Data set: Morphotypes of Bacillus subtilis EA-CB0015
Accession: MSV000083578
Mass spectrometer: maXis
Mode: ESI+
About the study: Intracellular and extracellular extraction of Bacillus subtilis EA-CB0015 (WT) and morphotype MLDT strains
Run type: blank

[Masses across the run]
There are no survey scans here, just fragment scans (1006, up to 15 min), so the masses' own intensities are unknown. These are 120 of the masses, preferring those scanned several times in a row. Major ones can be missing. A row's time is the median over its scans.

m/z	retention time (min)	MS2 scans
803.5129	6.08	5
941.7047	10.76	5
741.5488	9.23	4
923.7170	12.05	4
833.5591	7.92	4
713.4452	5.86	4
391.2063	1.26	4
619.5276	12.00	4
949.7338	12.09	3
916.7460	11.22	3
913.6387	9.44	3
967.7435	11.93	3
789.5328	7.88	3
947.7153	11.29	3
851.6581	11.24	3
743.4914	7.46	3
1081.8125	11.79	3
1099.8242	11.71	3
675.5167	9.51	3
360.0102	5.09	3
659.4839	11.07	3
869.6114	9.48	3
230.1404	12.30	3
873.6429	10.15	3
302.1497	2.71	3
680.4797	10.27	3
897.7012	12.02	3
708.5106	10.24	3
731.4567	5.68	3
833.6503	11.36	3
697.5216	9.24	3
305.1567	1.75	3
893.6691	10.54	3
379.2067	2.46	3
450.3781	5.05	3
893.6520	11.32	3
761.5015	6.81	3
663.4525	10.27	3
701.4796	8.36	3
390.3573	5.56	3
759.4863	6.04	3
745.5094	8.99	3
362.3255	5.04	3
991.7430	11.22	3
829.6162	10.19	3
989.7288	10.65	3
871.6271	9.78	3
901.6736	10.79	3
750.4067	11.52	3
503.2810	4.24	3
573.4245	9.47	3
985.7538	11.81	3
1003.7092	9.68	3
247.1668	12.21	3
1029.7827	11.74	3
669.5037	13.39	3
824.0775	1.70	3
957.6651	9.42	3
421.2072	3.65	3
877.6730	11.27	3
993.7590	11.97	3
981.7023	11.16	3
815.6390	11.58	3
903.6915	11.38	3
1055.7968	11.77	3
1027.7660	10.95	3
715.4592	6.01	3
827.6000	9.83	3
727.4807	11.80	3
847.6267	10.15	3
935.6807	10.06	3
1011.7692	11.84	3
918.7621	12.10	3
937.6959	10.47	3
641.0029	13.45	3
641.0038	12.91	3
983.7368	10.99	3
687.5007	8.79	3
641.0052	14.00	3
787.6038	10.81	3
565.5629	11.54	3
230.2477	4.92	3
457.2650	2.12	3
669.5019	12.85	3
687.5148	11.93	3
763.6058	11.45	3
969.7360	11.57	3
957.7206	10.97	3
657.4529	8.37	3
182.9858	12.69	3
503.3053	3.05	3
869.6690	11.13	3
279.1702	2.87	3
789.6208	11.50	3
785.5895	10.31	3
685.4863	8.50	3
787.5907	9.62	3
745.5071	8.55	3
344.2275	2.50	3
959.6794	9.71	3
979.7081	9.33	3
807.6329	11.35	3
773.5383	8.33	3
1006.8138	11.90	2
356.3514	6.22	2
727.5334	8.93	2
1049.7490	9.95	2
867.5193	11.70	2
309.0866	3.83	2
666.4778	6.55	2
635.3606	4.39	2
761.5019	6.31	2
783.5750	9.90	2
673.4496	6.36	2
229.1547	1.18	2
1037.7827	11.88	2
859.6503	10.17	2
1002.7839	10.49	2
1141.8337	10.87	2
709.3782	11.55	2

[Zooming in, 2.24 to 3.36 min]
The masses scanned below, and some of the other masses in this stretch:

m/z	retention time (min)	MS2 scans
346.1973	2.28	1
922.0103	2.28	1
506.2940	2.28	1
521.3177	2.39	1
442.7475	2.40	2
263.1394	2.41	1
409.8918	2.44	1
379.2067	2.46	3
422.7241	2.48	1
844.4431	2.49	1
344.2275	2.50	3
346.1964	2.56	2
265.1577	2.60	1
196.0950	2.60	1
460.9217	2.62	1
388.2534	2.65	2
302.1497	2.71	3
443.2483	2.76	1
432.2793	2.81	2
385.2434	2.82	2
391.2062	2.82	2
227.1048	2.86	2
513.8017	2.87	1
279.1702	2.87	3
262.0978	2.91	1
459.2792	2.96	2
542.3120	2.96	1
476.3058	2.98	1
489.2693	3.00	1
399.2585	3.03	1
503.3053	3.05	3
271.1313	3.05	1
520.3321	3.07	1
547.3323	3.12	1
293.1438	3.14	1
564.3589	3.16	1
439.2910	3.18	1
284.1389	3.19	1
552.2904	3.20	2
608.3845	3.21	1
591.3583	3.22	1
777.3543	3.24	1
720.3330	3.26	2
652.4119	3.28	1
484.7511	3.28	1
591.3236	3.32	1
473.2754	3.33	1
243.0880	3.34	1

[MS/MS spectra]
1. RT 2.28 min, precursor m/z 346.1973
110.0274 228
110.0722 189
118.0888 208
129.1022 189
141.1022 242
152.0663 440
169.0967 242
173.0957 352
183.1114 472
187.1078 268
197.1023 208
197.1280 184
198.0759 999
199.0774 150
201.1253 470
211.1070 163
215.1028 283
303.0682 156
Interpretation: Ion formula probably C15H28N3O6+. This scan alone may not settle the call. Confidence 0.64.
Chance of each structure for C15H27N3O6 [M+H]+:
  Leu-Asp-Val, CC(C)CC(N)C(=O)NC(CC(=O)O)C(=O)NC(C(=O)O)C(C)C: 0.12
  Val-Asp-Ile, CCC(C)C(NC(=O)C(CC(=O)O)NC(=O)C(N)C(C)C)C(=O)O: 0.04
  Ile-Asp-Val, CCC(C)C(N)C(=O)NC(CC(=O)O)C(=O)NC(C(=O)O)C(C)C: 0.03
  none of these: 0.81

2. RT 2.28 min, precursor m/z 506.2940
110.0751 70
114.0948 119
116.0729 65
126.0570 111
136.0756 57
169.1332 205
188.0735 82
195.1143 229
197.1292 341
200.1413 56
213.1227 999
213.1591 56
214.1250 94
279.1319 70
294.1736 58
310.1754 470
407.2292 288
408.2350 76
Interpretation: Fragments: 407.2292 C20H31N4O5+, 197.1292 C10H17N2O2+, 195.1143 C10H15N2O2+. Likely formula C25H39N5O6 ([M+H]+, ion C25H40N5O6+). Confidence 0.93. Class: Polypeptides.
Chance of each structure for C25H39N5O6 [M+H]+:
  CC(C)C(N)C(=O)N1CCCC1C(=O)N1CCCC1C(=O)N1CCCC1C(=O)N1CCCC1C(=O)O (in silico): 0.20
  none of these: 0.80

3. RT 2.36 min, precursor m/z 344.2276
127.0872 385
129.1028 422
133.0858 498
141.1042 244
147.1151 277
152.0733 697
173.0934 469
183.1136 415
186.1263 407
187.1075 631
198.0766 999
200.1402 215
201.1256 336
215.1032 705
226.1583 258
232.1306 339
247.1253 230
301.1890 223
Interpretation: Unassigned.

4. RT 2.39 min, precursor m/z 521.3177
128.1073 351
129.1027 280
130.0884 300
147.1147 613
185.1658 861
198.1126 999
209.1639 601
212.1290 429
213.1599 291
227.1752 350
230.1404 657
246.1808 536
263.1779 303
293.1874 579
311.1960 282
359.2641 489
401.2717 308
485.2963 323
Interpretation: Precursor loses 2 H2O to 485.2963, C6H10O5 to 359.2641.

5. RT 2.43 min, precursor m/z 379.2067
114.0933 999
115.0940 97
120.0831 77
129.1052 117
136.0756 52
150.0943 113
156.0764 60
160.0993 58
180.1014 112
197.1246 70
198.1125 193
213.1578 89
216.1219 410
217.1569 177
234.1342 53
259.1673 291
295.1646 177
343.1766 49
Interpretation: Precursor loses C6H10O5 to 217.1569. Fragments: 295.1646 C15H23N2O4+, 259.1673 C12H23N2O4+, 217.1569 C10H21N2O3+, 216.1219 C10H18NO4+, 198.1125 C10H16NO3+, 180.1014 C10H14NO2+. Ion formula probably C16H31N2O8+. Confidence 0.71.

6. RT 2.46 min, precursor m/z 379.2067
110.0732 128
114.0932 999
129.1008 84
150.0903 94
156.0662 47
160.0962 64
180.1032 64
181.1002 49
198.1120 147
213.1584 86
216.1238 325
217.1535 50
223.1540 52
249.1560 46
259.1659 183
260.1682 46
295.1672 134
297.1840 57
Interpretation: Ion formula probably C16H31N2O8+. Much of the strong signal is not assigned to this ion.

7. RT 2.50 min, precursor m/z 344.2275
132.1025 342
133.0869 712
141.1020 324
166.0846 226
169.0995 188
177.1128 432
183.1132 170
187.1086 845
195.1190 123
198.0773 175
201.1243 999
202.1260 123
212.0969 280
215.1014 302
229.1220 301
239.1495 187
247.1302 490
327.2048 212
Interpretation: No annotation.

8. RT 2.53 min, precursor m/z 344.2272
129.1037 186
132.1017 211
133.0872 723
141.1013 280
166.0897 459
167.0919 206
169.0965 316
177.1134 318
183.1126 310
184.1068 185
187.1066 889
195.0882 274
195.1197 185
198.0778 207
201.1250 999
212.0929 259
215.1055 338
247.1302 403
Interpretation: Small ions: 129.1037 C6H13N2O+. Tentative formulas, best first: C15H30N5O4+ 0.44.

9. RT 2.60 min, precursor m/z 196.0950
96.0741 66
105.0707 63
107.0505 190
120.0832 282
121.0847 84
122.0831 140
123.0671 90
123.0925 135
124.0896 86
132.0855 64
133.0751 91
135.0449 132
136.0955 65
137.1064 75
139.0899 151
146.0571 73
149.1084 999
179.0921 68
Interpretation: Ion formula probably C10H14NO3+. The call may need more than this one scan. Much of the strong signal is not assigned to this ion.

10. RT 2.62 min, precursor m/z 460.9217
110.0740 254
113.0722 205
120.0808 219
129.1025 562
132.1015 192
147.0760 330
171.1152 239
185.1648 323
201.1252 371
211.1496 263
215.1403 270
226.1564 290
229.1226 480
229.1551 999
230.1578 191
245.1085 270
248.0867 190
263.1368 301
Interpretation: Small ions: 147.0760 C5H11N2O3+, 113.0722 C5H9N2O+.

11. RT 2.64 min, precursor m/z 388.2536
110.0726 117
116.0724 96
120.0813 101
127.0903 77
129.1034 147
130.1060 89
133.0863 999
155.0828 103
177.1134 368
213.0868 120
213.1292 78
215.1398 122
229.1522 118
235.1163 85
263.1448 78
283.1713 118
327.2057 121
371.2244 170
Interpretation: [M+NH4]+ of C16H34O9, probably Octaethylene glycol, OCCOCCOCCOCCOCCOCCOCCOCCO. Confidence 0.83.
Chance of each structure for C16H34O9 [M+NH4]+:
  Octaethylene glycol, OCCOCCOCCOCCOCCOCCOCCOCCO: 0.83
  none of these: 0.17

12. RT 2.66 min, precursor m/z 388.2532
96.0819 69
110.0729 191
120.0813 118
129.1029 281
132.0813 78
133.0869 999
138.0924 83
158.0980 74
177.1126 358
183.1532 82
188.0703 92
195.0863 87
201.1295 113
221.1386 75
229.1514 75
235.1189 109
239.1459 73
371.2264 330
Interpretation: Precursor loses NH3 to 371.2264. Fragment formulas: 371.2264 C16H35O9+, 201.1295 C14H17O+, 177.1126 C8H17O4+, 133.0869 C6H13O3+. [M+NH4]+ of C16H34O9, probably Octaethylene glycol, OCCOCCOCCOCCOCCOCCOCCOCCO. Confidence 0.83.
Chance of each structure for C16H34O9 [M+NH4]+:
  Octaethylene glycol, OCCOCCOCCOCCOCCOCCOCCOCCO: 0.83
  none of these: 0.17

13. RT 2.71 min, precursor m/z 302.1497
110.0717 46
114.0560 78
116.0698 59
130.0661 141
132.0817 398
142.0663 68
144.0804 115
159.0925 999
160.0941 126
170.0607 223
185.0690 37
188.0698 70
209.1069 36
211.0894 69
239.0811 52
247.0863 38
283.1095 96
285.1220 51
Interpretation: Fragments: 170.0607 C11H8NO+, 159.0925 C10H11N2+, 144.0804 C10H10N+, 132.0817 C9H10N+, 130.0661 C9H8N+, 114.0560 C5H8NO2+. Likely trp-pro, NC(Cc1c[nH]c2ccccc12)C(=O)N1CCCC1C(=O)O or a close isomer (C16H19N3O3, [M+H]+). Confidence 0.82.

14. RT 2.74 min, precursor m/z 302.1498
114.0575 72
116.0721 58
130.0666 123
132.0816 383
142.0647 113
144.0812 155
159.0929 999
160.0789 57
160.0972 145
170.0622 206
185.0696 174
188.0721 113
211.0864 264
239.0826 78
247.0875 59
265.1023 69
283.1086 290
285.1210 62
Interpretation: Precursor loses C3H9NO2 to 211.0864. [M+H]+ of C16H19N3O3; a weak lead is trp-pro, NC(Cc1c[nH]c2ccccc12)C(=O)N1CCCC1C(=O)O or something close to it. Confidence 0.67. Class: Carboxylic acids and derivatives.

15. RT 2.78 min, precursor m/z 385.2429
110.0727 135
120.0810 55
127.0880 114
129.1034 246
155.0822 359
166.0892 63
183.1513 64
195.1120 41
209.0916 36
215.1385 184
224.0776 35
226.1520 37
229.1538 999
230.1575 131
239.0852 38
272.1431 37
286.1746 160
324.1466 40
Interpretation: Fragment formulas: 229.1538 C11H21N2O3+, 155.0822 C7H11N2O2+. Likely formula C18H32N4O5 ([M+H]+, ion C18H33N4O5+). Confidence 0.94.
Chance of each structure for C18H32N4O5 [M+H]+:
  CCC(C)C(NC(=O)C1CCCN1C(=O)CNC(=O)C(N)C(C)C)C(=O)O (in silico): 0.09
  CC(C)CC(NC(=O)C1CCCN1C(=O)CNC(=O)C(N)C(C)C)C(=O)O (in silico): 0.04
  none of these: 0.87

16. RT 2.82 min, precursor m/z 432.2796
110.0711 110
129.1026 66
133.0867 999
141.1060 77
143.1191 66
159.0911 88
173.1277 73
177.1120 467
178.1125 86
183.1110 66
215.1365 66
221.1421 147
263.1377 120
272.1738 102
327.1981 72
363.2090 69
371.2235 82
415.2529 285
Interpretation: Precursor loses NH3 to 415.2529. Ion formula probably C18H42NO10+. The call may need more than this one scan. Confidence 0.54.
Chance of each structure for C18H38O10 [M+NH4]+:
  Nonaethylene glycol, OCCOCCOCCOCCOCCOCCOCCOCCOCCO: 0.35
  none of these: 0.65

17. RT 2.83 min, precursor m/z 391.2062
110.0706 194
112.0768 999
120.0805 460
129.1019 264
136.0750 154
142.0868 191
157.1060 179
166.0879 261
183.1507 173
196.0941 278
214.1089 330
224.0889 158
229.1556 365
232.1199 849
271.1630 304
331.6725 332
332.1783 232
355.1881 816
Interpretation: Precursor loses 2 H2O to 355.1881, C6H10O5 to 229.1556. Likely formula C17H30N2O8 ([M+H]+, ion C17H31N2O8+). Confidence 0.90. Class: Carboxylic acids and derivatives. This scan alone may not settle the call.

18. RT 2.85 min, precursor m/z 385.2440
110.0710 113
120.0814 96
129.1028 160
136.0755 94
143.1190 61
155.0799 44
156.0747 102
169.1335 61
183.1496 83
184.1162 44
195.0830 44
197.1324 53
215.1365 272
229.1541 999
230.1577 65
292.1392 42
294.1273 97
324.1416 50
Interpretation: Ion formula probably C18H33N4O5+. Confidence 0.60.

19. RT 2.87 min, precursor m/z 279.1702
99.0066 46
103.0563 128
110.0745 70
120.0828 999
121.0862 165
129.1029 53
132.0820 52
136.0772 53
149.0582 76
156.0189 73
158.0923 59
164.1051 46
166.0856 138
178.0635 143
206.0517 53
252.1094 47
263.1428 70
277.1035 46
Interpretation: The ion is C15H23N2O3+. This scan alone may not settle the call. Much of the strong signal is not assigned to this ion.

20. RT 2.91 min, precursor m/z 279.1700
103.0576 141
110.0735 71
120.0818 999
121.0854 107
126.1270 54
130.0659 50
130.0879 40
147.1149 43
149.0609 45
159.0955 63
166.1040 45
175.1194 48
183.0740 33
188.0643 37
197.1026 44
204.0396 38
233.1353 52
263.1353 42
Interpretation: Likely formula C15H22N2O3 ([M+H]+, ion C15H23N2O3+). Confidence 0.94. Class: Carboxylic acids and derivatives.

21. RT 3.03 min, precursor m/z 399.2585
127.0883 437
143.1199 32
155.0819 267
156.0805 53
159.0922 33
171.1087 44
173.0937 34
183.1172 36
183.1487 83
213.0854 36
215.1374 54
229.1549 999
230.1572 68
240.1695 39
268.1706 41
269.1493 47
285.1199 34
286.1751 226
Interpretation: Assigned product ions: 229.1549 C11H21N2O3+, 155.0819 C7H11N2O2+, 127.0883 C6H11N2O+. Likely formula C19H34N4O5 ([M+H]+, ion C19H35N4O5+). Confidence 0.94.

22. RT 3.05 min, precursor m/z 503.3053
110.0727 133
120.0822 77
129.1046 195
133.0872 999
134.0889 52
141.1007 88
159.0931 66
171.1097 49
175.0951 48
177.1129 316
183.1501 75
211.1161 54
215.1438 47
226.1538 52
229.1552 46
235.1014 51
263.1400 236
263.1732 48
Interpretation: Ion formula probably C22H47O12+. This ion alone may not settle the call. Confidence 0.73.

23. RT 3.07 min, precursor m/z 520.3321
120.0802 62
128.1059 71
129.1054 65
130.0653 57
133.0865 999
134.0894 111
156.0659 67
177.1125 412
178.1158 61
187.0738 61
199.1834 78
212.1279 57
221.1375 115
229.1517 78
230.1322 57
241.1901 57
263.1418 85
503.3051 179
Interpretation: Precursor loses NH3 to 503.3051. [M+NH4]+ of C22H46O12, probably undecaethylene glycol, OCCOCCOCCOCCOCCOCCOCCOCCOCCOCCOCCO. Confidence 0.83. Class: Organooxygen compounds.
Chance of each structure for C22H46O12 [M+NH4]+:
  undecaethylene glycol, OCCOCCOCCOCCOCCOCCOCCOCCOCCOCCOCCO: 0.83
  none of these: 0.17

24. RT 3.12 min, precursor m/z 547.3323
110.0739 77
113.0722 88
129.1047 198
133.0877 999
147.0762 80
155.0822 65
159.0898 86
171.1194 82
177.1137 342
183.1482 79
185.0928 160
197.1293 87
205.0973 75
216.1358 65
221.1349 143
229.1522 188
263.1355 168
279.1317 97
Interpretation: Ion formula probably C28H51O8S+. The call may need more than this one scan. Confidence 0.56.

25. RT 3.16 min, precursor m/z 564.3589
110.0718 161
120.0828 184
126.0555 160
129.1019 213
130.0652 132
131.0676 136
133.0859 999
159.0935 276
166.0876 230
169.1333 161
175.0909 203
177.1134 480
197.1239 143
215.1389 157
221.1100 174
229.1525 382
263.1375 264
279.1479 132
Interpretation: Assigned product ions: 177.1134 C8H17O4+, 166.0876 C9H12NO2+, 133.0859 C6H13O3+. Ion formula probably C24H54NO13+. Confidence 0.58.

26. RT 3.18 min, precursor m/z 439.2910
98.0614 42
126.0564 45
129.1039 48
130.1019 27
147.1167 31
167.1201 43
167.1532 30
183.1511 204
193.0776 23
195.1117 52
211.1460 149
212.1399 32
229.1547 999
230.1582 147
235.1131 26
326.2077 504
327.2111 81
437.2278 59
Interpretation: Likely formula C22H38N4O5 ([M+H]+, ion C22H39N4O5+). Confidence 0.95.
Chance of each structure for C22H38N4O5 [M+H]+:
  CC(C)CC(N)C(=O)N1CCCC1C(=O)N1CCCC1C(=O)NC(CC(C)C)C(=O)O: 0.09
  CCC(C)C(N)C(=O)N1CCCC1C(=O)N1CCCC1C(=O)NC(CC(C)C)C(=O)O (in silico): 0.07
  CCC(C)C(NC(=O)C1CCCN1C(=O)C1CCCN1C(=O)C(N)CC(C)C)C(=O)O (in silico): 0.04
  CCC(C)C(N)C(=O)N1CCCC1C(=O)N1CCCC1C(=O)NC(C(=O)O)C(C)CC (in silico): 0.04
  none of these: 0.76

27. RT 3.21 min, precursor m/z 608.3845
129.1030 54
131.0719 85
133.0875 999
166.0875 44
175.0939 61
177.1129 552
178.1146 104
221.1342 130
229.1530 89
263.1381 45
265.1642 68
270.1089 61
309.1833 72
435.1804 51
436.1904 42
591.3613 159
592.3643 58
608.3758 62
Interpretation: Precursor loses NH3 to 591.3613. [M+NH4]+ of C26H54O14, probably HO-PEG13-OH, OCCOCCOCCOCCOCCOCCOCCOCCOCCOCCOCCOCCOCCO. Confidence 0.71.
Chance of each structure for C26H54O14 [M+NH4]+:
  HO-PEG13-OH, OCCOCCOCCOCCOCCOCCOCCOCCOCCOCCOCCOCCOCCO: 0.71
  none of these: 0.29

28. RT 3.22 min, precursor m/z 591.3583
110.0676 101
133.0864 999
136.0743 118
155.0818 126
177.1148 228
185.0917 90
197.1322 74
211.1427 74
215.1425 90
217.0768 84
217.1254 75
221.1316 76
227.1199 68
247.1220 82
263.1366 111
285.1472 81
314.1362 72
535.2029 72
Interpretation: Elutes with scan 27, and together they fit one molecule, C26H54O14, as [M+NH4]+ there and [M+H]+ here. So this ion is probably C26H55O14+.

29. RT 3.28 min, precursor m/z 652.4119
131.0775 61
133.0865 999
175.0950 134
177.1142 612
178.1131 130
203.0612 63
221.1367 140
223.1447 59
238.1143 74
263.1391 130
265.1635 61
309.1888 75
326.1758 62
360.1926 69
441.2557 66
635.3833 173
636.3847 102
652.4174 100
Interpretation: [M+NH4]+ of C28H58O15, probably HO-PEG14-OH, OCCOCCOCCOCCOCCOCCOCCOCCOCCOCCOCCOCCOCCOCCO. Confidence 0.83.
Chance of each structure for C28H58O15 [M+NH4]+:
  HO-PEG14-OH, OCCOCCOCCOCCOCCOCCOCCOCCOCCOCCOCCOCCOCCOCCO: 0.83
  none of these: 0.17

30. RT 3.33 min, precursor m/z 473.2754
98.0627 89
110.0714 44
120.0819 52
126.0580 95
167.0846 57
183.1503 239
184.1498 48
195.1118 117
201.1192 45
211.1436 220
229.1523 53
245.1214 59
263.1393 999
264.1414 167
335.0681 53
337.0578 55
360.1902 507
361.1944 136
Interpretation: Fragments: 360.1902 C19H26N3O4+, 263.1393 C14H19N2O3+, 211.1436 C11H19N2O2+, 195.1118 C10H15N2O2+, 183.1503 C10H19N2O+, 167.0846 C13H11+. Likely formula C25H36N4O5 ([M+H]+, ion C25H37N4O5+). Confidence 0.95. Class: Polypeptides.
Chance of each structure for C25H36N4O5 [M+H]+:
  CCC(C)C(N)C(=O)N1CCCC1C(=O)N1CCCC1C(=O)NC(Cc1ccccc1)C(=O)O (in silico): 0.06
  CC(C)CC(N)C(=O)N1CCCC1C(=O)N1CCCC1C(=O)NC(Cc1ccccc1)C(=O)O (in silico): 0.05
  none of these: 0.89

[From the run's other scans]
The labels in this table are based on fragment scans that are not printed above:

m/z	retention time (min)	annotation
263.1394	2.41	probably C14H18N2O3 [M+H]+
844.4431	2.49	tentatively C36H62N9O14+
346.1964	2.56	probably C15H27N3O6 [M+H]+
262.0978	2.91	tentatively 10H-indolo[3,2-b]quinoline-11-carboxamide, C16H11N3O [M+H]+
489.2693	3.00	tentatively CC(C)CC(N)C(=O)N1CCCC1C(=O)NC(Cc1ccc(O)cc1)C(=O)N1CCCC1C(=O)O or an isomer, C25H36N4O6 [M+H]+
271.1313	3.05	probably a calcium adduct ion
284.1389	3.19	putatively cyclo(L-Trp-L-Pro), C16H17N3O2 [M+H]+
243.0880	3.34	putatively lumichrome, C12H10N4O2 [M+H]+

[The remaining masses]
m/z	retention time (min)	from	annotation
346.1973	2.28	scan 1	tentatively C15H28N3O6+
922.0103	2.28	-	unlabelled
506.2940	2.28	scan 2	probably C25H39N5O6 [M+H]+
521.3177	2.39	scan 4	unlabelled
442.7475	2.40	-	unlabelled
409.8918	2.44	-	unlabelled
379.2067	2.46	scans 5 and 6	tentatively C16H31N2O8+
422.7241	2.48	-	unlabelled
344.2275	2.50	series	probably an ethoxylated polymer, in a series 44.026 Da apart in neutral mass
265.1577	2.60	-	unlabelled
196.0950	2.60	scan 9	tentatively C10H14NO3+ (the spectrum may be mixed)
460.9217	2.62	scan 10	unlabelled
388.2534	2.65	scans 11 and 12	likely Octaethylene glycol, C16H34O9 [M+NH4]+, usually a lab contaminant
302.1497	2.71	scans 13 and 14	likely trp-pro or an isomer, C16H19N3O3 [M+H]+
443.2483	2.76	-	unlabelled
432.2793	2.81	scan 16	tentatively C18H42NO10+, in a PEG-type series, so probably a contaminant
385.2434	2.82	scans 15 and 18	probably C18H32N4O5 [M+H]+
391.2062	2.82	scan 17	probably C17H30N2O8 [M+H]+
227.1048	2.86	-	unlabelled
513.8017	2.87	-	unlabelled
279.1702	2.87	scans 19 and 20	probably C15H22N2O3 [M+H]+
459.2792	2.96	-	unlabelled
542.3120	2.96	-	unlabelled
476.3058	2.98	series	probably an ethoxylated polymer, in a series 44.026 Da apart in neutral mass
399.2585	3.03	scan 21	probably C19H34N4O5 [M+H]+
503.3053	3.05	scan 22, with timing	probably [M+H]+ of the molecule that gives 520.3321 (likely undecaethylene glycol), usually a lab contaminant
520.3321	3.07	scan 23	likely undecaethylene glycol, C22H46O12 [M+NH4]+, usually a lab contaminant
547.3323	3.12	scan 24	tentatively C28H51O8S+
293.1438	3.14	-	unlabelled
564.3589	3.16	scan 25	tentatively C24H54NO13+, in a PEG-type series, so probably a contaminant
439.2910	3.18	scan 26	probably C22H38N4O5 [M+H]+
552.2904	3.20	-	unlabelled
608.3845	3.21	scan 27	likely HO-PEG13-OH, C26H54O14 [M+NH4]+, usually a lab contaminant
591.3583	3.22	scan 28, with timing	probably [M+H]+ of the molecule that gives 608.3845 (likely HO-PEG13-OH), usually a lab contaminant
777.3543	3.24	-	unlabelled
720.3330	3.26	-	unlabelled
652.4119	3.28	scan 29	likely HO-PEG14-OH, C28H58O15 [M+NH4]+, usually a lab contaminant
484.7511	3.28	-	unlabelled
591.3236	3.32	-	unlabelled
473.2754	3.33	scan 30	probably C25H36N4O5 [M+H]+

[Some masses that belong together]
- At 3.07 min, 2 masses probably come from one molecule, likely undecaethylene glycol (C22H46O12), usually a lab contaminant: 520.3321 [M+NH4]+ and 503.3053 [M+H]+.
- At 3.21 min, 2 masses probably come from one molecule, likely HO-PEG13-OH (C26H54O14), usually a lab contaminant: 608.3845 [M+NH4]+ and 591.3583 [M+H]+.